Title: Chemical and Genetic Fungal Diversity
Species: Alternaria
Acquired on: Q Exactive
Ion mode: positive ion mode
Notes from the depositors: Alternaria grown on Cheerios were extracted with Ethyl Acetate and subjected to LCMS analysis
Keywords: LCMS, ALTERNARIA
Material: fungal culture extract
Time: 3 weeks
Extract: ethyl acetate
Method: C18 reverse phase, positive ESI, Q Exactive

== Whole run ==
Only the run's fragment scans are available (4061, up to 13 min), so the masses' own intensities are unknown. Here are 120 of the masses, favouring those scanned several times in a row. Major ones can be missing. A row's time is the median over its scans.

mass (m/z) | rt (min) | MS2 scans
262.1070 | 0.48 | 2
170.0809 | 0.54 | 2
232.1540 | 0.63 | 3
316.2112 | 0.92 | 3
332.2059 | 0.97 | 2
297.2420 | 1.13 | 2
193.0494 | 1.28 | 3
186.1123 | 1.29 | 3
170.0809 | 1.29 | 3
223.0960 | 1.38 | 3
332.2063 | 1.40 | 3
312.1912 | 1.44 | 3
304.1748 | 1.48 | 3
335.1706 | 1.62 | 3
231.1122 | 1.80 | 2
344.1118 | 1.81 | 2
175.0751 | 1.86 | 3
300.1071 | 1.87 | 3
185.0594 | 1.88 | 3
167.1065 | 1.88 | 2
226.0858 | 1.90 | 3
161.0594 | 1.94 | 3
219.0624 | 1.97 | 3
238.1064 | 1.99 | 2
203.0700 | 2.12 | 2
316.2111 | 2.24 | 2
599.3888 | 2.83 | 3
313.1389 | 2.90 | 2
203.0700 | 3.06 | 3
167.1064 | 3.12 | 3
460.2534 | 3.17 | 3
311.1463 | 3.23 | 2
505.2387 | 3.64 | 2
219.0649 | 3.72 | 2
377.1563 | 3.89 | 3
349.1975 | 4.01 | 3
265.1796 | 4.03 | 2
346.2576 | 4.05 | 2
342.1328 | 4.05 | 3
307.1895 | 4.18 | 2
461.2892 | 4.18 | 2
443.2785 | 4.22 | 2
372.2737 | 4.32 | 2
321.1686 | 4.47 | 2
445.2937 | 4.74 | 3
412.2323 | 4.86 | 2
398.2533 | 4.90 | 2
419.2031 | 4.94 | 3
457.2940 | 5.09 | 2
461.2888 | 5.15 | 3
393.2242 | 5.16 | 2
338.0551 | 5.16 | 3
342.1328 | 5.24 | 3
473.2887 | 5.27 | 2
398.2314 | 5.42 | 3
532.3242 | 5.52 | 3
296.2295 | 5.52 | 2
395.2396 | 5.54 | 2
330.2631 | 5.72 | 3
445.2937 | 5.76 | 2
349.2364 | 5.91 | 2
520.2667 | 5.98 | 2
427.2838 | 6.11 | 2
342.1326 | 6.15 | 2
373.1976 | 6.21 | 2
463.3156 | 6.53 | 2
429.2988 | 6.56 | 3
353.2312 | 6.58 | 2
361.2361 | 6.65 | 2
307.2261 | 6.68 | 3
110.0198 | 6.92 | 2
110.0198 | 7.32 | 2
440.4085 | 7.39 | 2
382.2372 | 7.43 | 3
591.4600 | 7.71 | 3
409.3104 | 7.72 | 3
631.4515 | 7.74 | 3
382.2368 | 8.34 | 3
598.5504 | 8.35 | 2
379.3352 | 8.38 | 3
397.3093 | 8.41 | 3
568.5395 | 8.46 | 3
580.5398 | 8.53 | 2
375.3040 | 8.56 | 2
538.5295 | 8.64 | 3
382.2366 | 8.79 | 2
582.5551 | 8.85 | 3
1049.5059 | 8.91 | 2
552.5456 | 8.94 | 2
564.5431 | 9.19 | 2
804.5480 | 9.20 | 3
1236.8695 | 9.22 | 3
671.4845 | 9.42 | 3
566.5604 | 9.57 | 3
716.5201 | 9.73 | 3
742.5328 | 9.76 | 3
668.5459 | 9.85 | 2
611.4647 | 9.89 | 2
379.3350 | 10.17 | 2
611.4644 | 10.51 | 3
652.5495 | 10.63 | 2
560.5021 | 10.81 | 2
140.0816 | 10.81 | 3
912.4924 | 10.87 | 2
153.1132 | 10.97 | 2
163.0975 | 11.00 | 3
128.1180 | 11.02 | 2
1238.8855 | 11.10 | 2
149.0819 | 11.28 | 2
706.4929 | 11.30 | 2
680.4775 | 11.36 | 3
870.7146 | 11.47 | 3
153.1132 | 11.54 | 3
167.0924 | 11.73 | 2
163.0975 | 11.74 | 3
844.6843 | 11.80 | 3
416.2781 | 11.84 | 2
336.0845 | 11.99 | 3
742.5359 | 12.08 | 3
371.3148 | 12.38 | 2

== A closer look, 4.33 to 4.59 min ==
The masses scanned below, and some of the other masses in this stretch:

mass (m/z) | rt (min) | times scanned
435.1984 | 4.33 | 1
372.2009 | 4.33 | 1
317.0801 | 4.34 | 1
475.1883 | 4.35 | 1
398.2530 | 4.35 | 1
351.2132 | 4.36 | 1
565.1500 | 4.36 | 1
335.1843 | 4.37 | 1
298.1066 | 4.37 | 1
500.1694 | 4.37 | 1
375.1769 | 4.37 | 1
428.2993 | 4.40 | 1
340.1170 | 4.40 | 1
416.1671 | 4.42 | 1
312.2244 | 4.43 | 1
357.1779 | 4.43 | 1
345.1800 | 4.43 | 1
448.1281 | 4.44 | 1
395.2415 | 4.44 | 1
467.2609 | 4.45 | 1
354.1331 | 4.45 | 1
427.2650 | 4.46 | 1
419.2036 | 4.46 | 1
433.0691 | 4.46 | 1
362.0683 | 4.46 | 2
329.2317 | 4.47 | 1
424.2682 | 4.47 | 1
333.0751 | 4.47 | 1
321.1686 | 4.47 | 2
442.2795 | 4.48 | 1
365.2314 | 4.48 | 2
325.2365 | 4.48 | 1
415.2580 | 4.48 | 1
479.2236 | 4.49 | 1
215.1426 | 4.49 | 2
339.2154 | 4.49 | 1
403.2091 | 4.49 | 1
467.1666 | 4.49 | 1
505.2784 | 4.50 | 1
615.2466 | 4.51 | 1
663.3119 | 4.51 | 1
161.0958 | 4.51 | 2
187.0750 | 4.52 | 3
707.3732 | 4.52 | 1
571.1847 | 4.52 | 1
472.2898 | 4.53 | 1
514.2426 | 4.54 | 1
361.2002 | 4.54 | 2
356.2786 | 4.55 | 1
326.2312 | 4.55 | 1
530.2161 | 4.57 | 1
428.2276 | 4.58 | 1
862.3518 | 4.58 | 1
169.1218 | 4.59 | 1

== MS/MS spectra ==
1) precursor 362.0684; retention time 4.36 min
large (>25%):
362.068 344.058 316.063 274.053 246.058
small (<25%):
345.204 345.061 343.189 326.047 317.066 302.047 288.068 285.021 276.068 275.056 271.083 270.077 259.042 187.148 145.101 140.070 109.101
Reads as iron adduct ion (FeC16H20NO5+).

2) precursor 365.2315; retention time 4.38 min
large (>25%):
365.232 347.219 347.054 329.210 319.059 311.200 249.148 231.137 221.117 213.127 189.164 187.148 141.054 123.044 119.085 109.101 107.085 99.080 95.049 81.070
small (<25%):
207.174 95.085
Ion C21H33O5+, likely [M+H]+ of C21H32O5; structure open.
Fragment ions: 365.232 precursor; 329.210 C21H29O3+ (2 H2O lost); 311.200 C21H27O2+ (3 H2O lost); 249.148 C15H21O3+; 231.137 C15H19O2+; 221.117 C13H17O3+; 207.174 C14H23O+; 189.164 C14H21+; 187.148 C14H19+; 141.054 C7H9O3+; 123.044 C7H7O2+; 119.085 C9H11+; 109.101 C8H13+; 107.085 C8H11+; 99.080 C6H11O+; 95.085 C7H11+; 95.049 C6H7O+; 81.070 C6H9+

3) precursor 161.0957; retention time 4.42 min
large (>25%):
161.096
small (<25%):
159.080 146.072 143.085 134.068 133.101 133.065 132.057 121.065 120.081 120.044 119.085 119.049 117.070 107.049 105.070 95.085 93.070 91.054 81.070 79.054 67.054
Composition C11H13O+; not identified further.
Fragment ions: 161.096 precursor; 146.072 C10H10O+•; 143.085 C11H11+ (H2O lost); 133.101 C10H13+ (CO lost); 133.065 C9H9O+ (C2H4 lost); 132.057 C9H8O+•; 121.065 C8H9O+ (C3H4 lost); 119.085 C9H11+ (C2H2O lost); 119.049 C8H7O+ (C3H6 lost); 117.070 C9H9+ (C2H4O lost); 107.049 C7H7O+ (C4H6 lost); 105.070 C8H9+ (C3H4O lost); 95.085 C7H11+ (C4H2O lost); 93.070 C7H9+ (C4H4O lost); 91.054 C7H7+ (C4H6O lost); 81.070 C6H9+ (C5H4O lost); 79.054 C6H7+ (C5H6O lost); 67.054 C5H7+ (C6H6O lost)

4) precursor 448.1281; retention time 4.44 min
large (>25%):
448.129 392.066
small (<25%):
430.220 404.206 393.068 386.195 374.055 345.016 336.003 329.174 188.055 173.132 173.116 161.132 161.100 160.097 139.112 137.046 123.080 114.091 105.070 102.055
Mass differences fit C4H8 to 392.066. By mass alone: 161.132 C12H17+, 160.097 C7H14NO3+, 139.112 C9H15O+, 137.046 C5H5N4O+, 123.080 C8H11O+, 114.091 C6H12NO+, 105.070 C8H9+, 102.055 C4H8NO2+. No formula scored well. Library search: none.

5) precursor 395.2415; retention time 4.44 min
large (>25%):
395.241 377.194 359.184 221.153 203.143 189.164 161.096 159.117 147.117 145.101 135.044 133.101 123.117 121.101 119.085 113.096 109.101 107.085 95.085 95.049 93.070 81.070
Ion C22H35O6+, likely [M+H]+ of C22H34O6; structure open.
Fragment ions: 395.241 precursor; 221.153 C14H21O2+; 203.143 C14H19O+; 189.164 C14H21+; 161.096 C11H13O+; 159.117 C12H15+; 147.117 C11H15+; 145.101 C11H13+; 135.044 C8H7O2+; 133.101 C10H13+; 123.117 C9H15+; 119.085 C9H11+; 113.096 C7H13O+; 109.101 C8H13+; 107.085 C8H11+; 95.085 C7H11+; 95.049 C6H7O+; 93.070 C7H9+; 81.070 C6H9+

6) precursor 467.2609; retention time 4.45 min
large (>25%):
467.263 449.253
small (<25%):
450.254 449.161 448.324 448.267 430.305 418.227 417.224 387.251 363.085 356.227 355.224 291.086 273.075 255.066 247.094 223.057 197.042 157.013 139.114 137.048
Ion C23H40NaO8+, likely [M+Na]+ of C23H40O8; structure open.

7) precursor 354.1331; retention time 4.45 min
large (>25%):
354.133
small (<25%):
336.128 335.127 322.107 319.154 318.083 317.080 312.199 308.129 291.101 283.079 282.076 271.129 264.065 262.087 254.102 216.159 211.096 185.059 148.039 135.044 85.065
Ion formula probably C20H20NO5+.
Fragment ions: 354.133 precursor; 322.107 C19H16NO4+ (CH4O lost); 308.129 C19H18NO3+ (CH2O2 lost); 291.101 C19H15O3+ (CH5NO2 lost); 282.076 C16H12NO4+ (C4H8O lost); 264.065 C16H10NO3+ (C4H10O2 lost); 254.102 C12H16NO5+; 211.096 C11H15O4+; 185.059 C12H9O2+; 148.039 C8H6NO2+; 135.044 C8H7O2+; 85.065 C5H9O+

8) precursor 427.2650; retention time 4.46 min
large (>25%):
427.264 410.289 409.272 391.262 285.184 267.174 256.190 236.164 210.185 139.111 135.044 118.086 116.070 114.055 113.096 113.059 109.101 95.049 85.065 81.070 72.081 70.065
By mass alone: 139.111 C9H15O+, 118.086 C5H12NO2+, 116.070 C5H10NO2+, 114.055 C5H8NO2+, 113.096 C7H13O+, 113.059 C6H9O2+, 109.101 C8H13+, 95.049 C6H7O+, 85.065 C5H9O+, 81.070 C6H9+, 72.081 C4H10N+, 70.065 C4H8N+. Often a marker: 70.065 (proline immonium); isomers are possible. No formula scored well. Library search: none.

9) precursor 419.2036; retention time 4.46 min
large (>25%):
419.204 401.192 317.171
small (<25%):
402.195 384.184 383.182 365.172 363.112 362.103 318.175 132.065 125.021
Ion C21H32NaO7+, likely [M+Na]+ of C21H32O7; structure open.
Fragment ions: 419.204 precursor; 401.192 C21H30NaO6+ (H2O lost); 317.171 C17H26NaO4+

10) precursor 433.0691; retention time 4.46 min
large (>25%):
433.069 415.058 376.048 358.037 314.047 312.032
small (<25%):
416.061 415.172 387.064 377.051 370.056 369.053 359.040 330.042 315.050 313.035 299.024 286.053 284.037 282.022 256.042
Reads as iron adduct ion (FeC18H21N2O7+).

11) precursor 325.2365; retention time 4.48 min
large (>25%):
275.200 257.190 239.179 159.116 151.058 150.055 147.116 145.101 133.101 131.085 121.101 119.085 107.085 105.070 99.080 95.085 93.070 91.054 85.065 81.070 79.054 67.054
Ion C19H33O4+, likely [M+H]+ of C19H32O4; structure open.
Fragment ions: 275.200 C18H27O2+; 257.190 C18H25O+; 239.179 C18H23+; 159.116 C12H15+; 147.116 C11H15+; 145.101 C11H13+; 133.101 C10H13+; 131.085 C10H11+; 119.085 C9H11+; 107.085 C8H11+; 105.070 C8H9+; 99.080 C6H11O+; 95.085 C7H11+; 93.070 C7H9+; 91.054 C7H7+; 85.065 C5H9O+; 81.070 C6H9+; 79.054 C6H7+; 67.054 C5H7+

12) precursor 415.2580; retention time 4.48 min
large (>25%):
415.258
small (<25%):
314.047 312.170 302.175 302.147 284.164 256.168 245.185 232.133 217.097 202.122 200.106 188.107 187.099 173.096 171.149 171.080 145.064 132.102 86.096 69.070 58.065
C24H35N2O4+ fits the precursor's mass; [M+H]+ of C24H34N2O4. Structure not assigned.
Fragment ions: 415.258 precursor; 302.175 C18H24NO3+; 284.164 C18H22NO2+; 256.168 C17H22NO+; 245.185 C12H25N2O3+; 232.133 C14H18NO2+; 217.097 C12H13N2O2+; 202.122 C13H16NO+; 200.106 C13H14NO+; 188.107 C12H14NO+; 187.099 C12H13NO+•; 173.096 C12H13O+; 171.149 C9H19N2O+; 171.080 C12H11O+; 145.064 C10H9O+; 132.102 C6H14NO2+; 86.096 C5H12N+; 69.070 C5H9+; 58.065 C3H8N+

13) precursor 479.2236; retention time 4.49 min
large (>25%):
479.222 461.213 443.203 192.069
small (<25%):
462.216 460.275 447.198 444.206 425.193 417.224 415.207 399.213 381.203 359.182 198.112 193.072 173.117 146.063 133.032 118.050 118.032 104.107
Mass differences fit H2O to 461.213, 2 H2O to 443.203, 3 H2O to 425.193. By mass alone: 118.050 C4H8NO3+, 104.107 C5H14NO+. No formula scored well. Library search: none.

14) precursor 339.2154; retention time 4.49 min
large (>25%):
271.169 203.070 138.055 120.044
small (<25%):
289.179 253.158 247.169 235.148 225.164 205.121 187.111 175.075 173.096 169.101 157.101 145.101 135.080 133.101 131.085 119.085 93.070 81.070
Ion formula probably C19H31O5+. A better scan would help confirm this. Some main peaks are unassigned, so the spectrum may be mixed.

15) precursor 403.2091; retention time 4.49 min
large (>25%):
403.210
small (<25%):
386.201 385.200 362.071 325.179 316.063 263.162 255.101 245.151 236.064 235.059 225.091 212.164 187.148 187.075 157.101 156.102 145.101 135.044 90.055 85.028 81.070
By mass alone: 157.101 C12H13+, 156.102 C8H14NO2+, 145.101 C11H13+, 90.055 C3H8NO2+, 85.028 C4H5O2+, 81.070 C6H9+. No formula scored well. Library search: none.

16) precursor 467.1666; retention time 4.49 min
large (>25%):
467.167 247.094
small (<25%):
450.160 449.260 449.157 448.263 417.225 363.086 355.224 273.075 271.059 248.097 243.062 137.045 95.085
Ion C24H28NaO8+, likely [M+Na]+ of C24H28O8; structure open.
Fragment ions: 467.167 precursor; 449.157 C24H26NaO7+ (H2O lost); 273.075 C15H13O5+; 271.059 C15H11O5+; 247.094 C12H16NaO4+; 243.062 C12H12NaO4+

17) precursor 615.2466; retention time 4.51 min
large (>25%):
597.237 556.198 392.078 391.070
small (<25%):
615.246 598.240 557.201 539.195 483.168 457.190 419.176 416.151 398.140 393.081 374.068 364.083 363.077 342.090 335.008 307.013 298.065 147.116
Mass differences fit H2O to 597.237. By mass alone: 147.116 C11H15+. Tentative formulas, best first: C30H39N4O8S+ 0.22. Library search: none.

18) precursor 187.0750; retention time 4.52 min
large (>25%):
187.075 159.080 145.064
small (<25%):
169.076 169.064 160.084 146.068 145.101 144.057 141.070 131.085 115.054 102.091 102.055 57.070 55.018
Composition C12H11O2+; not identified further.
Fragment ions: 187.075 precursor; 169.064 C12H9O+ (H2O lost); 159.080 C11H11O+ (CO lost); 145.064 C10H9O+ (C2H2O lost); 144.057 C10H8O+•; 141.070 C11H9+ (CH2O2 lost); 131.085 C10H11+ (C2O2 lost); 55.018 C3H3O+

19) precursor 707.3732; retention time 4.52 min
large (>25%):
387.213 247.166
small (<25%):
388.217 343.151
Tentative formulas, best first: C39H56NaO10+ 0.11. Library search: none.

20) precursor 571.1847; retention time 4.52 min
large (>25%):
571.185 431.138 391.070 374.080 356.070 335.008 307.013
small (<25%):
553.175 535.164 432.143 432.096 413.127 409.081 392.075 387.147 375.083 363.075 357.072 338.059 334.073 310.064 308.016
Tentative formulas, best first: C27H31N4O8S+ 0.17. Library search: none.

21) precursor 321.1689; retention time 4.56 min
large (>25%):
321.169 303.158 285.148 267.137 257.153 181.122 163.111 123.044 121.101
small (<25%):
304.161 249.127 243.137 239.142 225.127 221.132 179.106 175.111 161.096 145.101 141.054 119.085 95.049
Ion C18H25O5+, likely [M+H]+ of C18H24O5; structure open.
Chance of each structure for C18H24O5 [M+H]+: CC12CCC3C(CCC4(O)C(O)C(=O)C=CC34O)C1CCC2=O 0.04; Tricycloalternarene L, CC(CCC(=O)O)C1=CCC2(C)OC3=C(CC12)C(=O)CCC3O 0.03; Tricycloalternarene a, CC(CCC(=O)O)C1=CCC2(C)OC3=C(CC12)C(=O)C(O)CC3 0.03; other 0.90
Fragment ions: 321.169 precursor; 303.158 C18H23O4+ (H2O lost); 285.148 C18H21O3+ (2 H2O lost); 267.137 C18H19O2+ (3 H2O lost); 257.153 C17H21O2+ (CH2O2 + H2O lost); 249.127 C18H17O+; 243.137 C16H19O2+ (C2H6O3 lost); 239.142 C17H19O+; 225.127 C16H17O+; 221.132 C17H17+; 181.122 C11H17O2+; 179.106 C11H15O2+; 175.111 C12H15O+; 163.111 C11H15O+; 161.096 C11H13O+; 145.101 C11H13+; 141.054 C7H9O3+; 123.044 C7H7O2+; 119.085 C9H11+; 95.049 C6H7O+

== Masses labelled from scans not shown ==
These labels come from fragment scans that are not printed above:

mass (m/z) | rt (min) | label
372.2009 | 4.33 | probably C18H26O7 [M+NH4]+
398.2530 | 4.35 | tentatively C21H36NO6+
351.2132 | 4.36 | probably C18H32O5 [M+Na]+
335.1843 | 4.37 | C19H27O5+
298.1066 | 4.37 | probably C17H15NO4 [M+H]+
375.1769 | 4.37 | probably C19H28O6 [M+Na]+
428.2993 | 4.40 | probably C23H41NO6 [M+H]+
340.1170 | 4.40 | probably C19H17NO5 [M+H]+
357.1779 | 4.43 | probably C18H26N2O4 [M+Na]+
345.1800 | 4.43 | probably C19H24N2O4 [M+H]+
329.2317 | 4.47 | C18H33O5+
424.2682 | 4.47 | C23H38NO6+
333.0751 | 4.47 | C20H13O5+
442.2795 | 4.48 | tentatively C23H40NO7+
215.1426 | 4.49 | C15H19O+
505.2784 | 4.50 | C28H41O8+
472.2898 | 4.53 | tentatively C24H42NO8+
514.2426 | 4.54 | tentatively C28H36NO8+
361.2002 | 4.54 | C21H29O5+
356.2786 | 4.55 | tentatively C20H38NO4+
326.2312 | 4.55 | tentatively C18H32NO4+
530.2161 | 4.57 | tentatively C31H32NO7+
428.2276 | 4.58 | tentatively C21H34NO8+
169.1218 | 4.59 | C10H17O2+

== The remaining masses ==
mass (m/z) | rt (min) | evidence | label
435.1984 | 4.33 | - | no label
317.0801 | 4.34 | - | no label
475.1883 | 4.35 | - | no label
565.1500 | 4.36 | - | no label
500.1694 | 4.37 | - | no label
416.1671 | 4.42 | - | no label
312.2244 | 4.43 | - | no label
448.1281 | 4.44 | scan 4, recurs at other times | no label (perhaps background, or a peak's tail)
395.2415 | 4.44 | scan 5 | probably C22H34O6 [M+H]+
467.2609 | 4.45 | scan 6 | probably C23H40O8 [M+Na]+
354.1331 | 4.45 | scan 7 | tentatively C20H20NO5+
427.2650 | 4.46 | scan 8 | no label
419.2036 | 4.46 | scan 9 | probably C21H32O7 [M+Na]+
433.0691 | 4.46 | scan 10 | probably an iron adduct ion
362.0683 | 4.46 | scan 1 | probably an iron adduct ion
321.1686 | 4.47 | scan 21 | probably C18H24O5 [M+H]+
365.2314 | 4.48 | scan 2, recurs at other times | probably C21H32O5 [M+H]+ (perhaps background, or a peak's tail)
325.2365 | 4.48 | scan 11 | probably C19H32O4 [M+H]+
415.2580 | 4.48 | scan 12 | probably C24H34N2O4 [M+H]+
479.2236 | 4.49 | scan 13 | no label
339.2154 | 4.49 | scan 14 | tentatively C19H31O5+ (the spectrum may be mixed)
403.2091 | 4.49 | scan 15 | no label
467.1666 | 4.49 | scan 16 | probably C24H28O8 [M+Na]+
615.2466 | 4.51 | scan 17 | no label
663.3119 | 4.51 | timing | probably [2M+Na]+ of the molecule that gives 321.1686 (C18H24O5)
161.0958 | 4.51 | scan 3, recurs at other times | C11H13O+ (perhaps background, or a peak's tail)
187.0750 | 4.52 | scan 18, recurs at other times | C12H11O2+ (perhaps background, or a peak's tail)
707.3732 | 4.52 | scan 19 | no label
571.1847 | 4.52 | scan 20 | no label
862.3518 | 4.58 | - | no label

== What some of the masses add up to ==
- At 4.47 min, 2 masses probably come from one molecule, C18H24O5: 321.1686 [M+H]+ and 663.3119 [2M+Na]+.